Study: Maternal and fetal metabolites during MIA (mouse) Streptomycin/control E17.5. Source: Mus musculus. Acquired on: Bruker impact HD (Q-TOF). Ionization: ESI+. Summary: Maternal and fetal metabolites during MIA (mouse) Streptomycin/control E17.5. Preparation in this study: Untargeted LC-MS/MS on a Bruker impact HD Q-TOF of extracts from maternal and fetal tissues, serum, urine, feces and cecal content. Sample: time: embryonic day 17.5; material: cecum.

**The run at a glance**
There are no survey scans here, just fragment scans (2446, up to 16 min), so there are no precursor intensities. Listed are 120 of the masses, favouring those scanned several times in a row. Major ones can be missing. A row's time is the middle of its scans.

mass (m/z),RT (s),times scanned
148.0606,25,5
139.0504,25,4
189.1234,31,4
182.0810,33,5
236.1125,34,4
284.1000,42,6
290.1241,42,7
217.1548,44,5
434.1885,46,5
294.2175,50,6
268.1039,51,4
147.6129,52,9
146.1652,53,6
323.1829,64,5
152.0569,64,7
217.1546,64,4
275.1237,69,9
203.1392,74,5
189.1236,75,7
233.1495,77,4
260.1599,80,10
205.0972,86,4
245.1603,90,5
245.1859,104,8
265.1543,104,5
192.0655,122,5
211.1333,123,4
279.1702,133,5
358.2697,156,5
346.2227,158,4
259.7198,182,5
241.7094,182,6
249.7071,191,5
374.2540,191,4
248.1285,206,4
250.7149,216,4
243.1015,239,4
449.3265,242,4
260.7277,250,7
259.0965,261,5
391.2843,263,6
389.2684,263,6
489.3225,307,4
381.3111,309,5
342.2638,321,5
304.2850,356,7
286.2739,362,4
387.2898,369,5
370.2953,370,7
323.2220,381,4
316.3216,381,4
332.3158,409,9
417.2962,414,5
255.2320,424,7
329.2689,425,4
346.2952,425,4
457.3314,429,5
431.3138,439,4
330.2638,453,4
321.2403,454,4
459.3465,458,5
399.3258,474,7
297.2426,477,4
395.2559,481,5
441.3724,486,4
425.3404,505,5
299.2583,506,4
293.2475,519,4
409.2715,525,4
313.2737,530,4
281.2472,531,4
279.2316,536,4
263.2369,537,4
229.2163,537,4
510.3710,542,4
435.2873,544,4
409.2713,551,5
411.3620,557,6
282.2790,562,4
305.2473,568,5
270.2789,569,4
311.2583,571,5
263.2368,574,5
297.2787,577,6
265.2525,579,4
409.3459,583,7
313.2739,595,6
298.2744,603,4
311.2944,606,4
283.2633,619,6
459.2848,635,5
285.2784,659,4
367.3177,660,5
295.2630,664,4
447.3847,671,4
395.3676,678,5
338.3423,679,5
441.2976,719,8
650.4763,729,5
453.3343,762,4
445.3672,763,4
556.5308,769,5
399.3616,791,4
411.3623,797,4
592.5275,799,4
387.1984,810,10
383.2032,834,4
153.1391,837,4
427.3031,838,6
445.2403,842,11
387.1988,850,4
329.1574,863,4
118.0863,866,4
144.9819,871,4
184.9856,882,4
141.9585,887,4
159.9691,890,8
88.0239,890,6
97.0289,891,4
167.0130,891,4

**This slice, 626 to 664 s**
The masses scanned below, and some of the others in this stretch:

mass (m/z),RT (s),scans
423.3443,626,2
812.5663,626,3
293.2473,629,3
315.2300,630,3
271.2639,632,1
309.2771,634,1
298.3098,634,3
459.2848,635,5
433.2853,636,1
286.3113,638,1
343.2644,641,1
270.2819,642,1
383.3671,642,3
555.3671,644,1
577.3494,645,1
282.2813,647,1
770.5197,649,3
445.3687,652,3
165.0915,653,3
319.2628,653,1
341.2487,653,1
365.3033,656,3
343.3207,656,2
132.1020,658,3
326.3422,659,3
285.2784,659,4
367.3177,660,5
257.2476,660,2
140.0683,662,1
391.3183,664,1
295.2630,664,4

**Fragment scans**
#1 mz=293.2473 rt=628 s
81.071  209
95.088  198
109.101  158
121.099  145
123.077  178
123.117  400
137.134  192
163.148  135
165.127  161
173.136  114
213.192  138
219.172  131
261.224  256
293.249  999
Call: Ion formula C19H33O2+; adduct and structure open.

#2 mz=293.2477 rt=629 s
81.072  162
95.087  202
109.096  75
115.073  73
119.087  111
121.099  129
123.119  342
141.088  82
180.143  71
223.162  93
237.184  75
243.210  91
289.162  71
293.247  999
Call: Ion formula C19H33O2+; adduct and structure open.

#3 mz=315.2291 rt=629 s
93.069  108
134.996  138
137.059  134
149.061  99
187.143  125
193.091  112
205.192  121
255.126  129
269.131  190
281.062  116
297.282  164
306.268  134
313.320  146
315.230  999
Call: Ion formula C19H32NaO2+; adduct and structure open. This ion alone may not settle the call.

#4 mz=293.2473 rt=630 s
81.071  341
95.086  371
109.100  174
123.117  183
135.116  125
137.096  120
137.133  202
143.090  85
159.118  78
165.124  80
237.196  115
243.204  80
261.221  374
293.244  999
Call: Losses from the precursor: CH4O to 261.221. Low-mass fragments fit 137.133 C10H17+, 137.096 C9H13O+, 123.117 C9H15+, 95.086 C7H11+.

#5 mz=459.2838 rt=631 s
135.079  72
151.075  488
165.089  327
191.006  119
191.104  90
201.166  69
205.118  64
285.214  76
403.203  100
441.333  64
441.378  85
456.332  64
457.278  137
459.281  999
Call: No annotation.

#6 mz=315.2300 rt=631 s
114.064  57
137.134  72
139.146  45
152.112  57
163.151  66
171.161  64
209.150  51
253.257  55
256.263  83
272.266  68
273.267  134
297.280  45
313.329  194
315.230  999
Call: Ion formula C19H32NaO2+; adduct and structure open. This ion alone may not settle the call.

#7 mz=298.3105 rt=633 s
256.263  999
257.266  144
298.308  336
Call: C19H40NO+; most likely C19H39NO as [M+H]+. No structure assigned.
Peaks: m/z 256.263 C16H34NO+ loss of C3H6; m/z 298.308 C19H40NO+ (precursor)

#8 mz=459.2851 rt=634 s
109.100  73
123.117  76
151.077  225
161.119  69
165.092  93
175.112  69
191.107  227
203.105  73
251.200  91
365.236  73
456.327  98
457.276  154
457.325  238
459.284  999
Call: Low-mass fragments fit 165.092 C10H13O2+, 123.117 C9H15+.

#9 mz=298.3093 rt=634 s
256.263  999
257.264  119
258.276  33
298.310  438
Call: C19H40NO+; most likely C19H39NO as [M+H]+. No structure assigned. A better scan would help confirm this.
Peaks: m/z 256.263 C16H34NO+ loss of C3H6; m/z 298.310 C19H40NO+ (precursor)

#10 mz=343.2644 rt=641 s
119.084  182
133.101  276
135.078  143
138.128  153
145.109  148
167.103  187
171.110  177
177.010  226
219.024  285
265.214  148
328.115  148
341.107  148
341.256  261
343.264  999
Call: Low-mass fragments fit 138.128 C9H16N+, 133.101 C10H13+.

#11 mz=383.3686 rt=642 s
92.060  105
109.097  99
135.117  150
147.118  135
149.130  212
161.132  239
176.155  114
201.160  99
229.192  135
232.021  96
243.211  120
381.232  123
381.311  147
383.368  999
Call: Best ion formula, uncertain: C28H47+. A better scan would help confirm this.

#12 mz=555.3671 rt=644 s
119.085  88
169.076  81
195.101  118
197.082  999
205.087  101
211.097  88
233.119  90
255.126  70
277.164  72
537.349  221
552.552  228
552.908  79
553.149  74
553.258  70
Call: Best ion formula, uncertain: C34H51O6+.

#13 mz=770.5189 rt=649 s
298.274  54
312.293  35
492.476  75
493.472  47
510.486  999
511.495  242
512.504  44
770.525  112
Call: C38H77NO12P+; most likely C38H76NO12P as [M+H]+. No structure assigned.
Peaks: m/z 298.274 C18H36NO2+; m/z 492.476 C32H62NO2+; m/z 510.486 C32H64NO3+; m/z 512.504 C32H66NO3+; m/z 770.525 C38H77NO12P+ (precursor)

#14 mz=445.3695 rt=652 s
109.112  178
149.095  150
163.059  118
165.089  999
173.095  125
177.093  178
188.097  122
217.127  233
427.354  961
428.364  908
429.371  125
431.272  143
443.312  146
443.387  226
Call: Ion formula C29H49O3+; adduct and structure open. A better scan would help confirm this.

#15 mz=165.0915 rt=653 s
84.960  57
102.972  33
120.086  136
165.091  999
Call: Best ion formula, uncertain: C10H13O2+. May be an in-source fragment.

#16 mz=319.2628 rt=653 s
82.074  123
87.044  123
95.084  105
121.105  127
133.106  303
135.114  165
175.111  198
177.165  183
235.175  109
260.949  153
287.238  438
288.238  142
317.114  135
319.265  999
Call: C21H35O2+; most likely C21H34O2 as [M+H]+. No structure assigned.

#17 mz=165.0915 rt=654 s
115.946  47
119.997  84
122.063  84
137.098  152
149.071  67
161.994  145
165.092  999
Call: Best ion formula, uncertain: C10H13O2+. May be an in-source fragment.

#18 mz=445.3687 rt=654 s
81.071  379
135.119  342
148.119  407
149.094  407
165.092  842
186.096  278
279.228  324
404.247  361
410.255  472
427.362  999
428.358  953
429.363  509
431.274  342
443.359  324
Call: Ion formula C29H49O3+; adduct and structure open. A better scan would help confirm this. Some main peaks are unassigned, so the spectrum may be mixed.

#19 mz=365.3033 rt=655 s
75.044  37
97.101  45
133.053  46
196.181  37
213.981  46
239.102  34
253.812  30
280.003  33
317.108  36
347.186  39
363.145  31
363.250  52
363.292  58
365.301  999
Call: Ion formula C21H42NaO3+; adduct and structure open. This ion alone may not settle the call.

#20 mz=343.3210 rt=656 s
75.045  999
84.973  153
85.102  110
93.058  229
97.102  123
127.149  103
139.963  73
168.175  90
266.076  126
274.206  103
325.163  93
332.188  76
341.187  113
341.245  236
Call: C21H43O3+; most likely C21H42O3 as [M+H]+. No structure assigned.
Peaks: m/z 75.045 C3H7O2+; m/z 97.102 C7H13+; m/z 127.149 C9H19+

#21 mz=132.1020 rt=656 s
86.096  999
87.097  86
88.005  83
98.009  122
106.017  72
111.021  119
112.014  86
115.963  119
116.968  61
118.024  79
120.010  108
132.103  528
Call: C6H14NO2+; most likely C6H13NO2 as [M+H]+. No structure assigned.
Chance of each structure for C6H13NO2 [M+H]+: Leucine, CC(C)CC(N)C(=O)O (25%); Isoleucine, CCC(C)C(N)C(=O)O (7%); something else (68%)
Peaks: m/z 86.096 C5H12N+ loss of CH2O2; m/z 132.103 C6H14NO2+ (precursor)

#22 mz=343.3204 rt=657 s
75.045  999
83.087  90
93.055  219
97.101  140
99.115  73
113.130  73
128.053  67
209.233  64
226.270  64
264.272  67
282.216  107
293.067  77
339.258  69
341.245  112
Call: A weak lead: MG O-18:1, C21H42O3, [M+H]+.
Peaks: m/z 75.045 C3H7O2+; m/z 93.055 C3H9O3+; m/z 97.101 C7H13+

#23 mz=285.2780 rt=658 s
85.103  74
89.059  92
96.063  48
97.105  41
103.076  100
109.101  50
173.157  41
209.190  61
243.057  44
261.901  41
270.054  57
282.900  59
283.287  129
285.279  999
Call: Best ion formula, uncertain: C18H37O2+. A better scan would help confirm this.

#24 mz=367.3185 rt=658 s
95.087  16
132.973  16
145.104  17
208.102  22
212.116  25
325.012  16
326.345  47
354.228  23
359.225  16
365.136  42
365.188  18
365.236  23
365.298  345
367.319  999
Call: Best ion formula, uncertain: C21H44NaO3+. This ion alone may not settle the call.

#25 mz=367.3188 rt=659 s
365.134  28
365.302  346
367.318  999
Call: Best ion formula, uncertain: C21H44NaO3+. This ion alone may not settle the call.

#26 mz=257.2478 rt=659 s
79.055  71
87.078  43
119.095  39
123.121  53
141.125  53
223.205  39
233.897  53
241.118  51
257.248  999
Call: Best ion formula, uncertain: C16H33O2+.

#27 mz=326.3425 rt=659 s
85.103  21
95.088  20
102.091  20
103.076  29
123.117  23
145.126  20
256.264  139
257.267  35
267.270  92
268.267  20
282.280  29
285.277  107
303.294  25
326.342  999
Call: Tentatively amylamine-C16:0, CCCCCCCCCCCCCCCC(=O)NCCCCC or a related isomer (C21H43NO, [M+H]+).

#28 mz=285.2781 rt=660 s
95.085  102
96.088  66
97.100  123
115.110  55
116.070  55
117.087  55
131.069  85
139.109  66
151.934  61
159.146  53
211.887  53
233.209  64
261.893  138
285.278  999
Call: Best ion formula, uncertain: C18H37O2+. A better scan would help confirm this.

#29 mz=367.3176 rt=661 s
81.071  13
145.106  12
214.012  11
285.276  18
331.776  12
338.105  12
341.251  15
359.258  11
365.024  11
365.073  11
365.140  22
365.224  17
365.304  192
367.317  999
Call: Best ion formula, uncertain: C21H44NaO3+. This ion alone may not settle the call.

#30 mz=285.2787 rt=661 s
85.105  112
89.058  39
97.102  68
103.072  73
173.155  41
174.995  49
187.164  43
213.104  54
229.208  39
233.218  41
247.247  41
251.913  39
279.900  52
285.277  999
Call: C18H37O2+; most likely C18H36O2 as [M+H]+. No structure assigned.

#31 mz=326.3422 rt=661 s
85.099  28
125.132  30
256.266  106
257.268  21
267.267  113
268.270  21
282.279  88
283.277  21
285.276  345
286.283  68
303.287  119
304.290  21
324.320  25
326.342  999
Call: Ion formula C21H44NO+; adduct and structure open. A better scan would help confirm this.

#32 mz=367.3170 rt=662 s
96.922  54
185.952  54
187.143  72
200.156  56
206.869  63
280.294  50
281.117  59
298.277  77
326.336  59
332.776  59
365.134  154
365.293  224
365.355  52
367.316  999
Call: Not annotated.

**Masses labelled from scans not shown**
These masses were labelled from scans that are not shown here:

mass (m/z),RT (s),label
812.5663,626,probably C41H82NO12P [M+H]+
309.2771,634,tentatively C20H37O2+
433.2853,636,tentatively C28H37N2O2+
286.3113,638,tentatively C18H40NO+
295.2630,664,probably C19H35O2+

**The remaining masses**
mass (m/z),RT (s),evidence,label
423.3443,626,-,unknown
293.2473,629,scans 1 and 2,probably C19H33O2+
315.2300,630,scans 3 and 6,probably C19H32NaO2+
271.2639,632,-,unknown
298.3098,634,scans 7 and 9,probably C19H39NO [M+H]+
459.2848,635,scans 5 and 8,unknown
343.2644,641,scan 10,unknown
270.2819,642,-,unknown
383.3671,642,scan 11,tentatively C28H47+
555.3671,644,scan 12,tentatively C34H51O6+
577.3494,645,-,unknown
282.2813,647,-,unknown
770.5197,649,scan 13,probably C38H76NO12P [M+H]+
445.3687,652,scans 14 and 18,probably C29H49O3+
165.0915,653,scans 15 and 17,tentatively C10H13O2+
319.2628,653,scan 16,probably C21H34O2 [M+H]+
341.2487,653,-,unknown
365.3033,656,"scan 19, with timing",probably [M+Na]+ of the molecule that gives 343.3207 (tentatively MG O-18:1)
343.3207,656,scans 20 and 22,"tentatively MG O-18:1, C21H42O3 [M+H]+"
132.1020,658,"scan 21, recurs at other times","probably C6H13NO2 [M+H]+ (perhaps background, or a peak's tail)"
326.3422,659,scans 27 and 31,"tentatively amylamine-C16:0 or an isomer, C21H43NO [M+H]+, usually a lab contaminant"
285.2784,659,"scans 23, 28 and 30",probably C18H36O2 [M+H]+
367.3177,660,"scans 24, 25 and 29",tentatively C21H44NaO3+
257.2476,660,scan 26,tentatively C16H33O2+
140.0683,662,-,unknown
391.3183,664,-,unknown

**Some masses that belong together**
- At 656 s, 2 masses probably come from one molecule, tentatively MG O-18:1 (C21H42O3): 343.3207 [M+H]+ and 365.3033 [M+Na]+.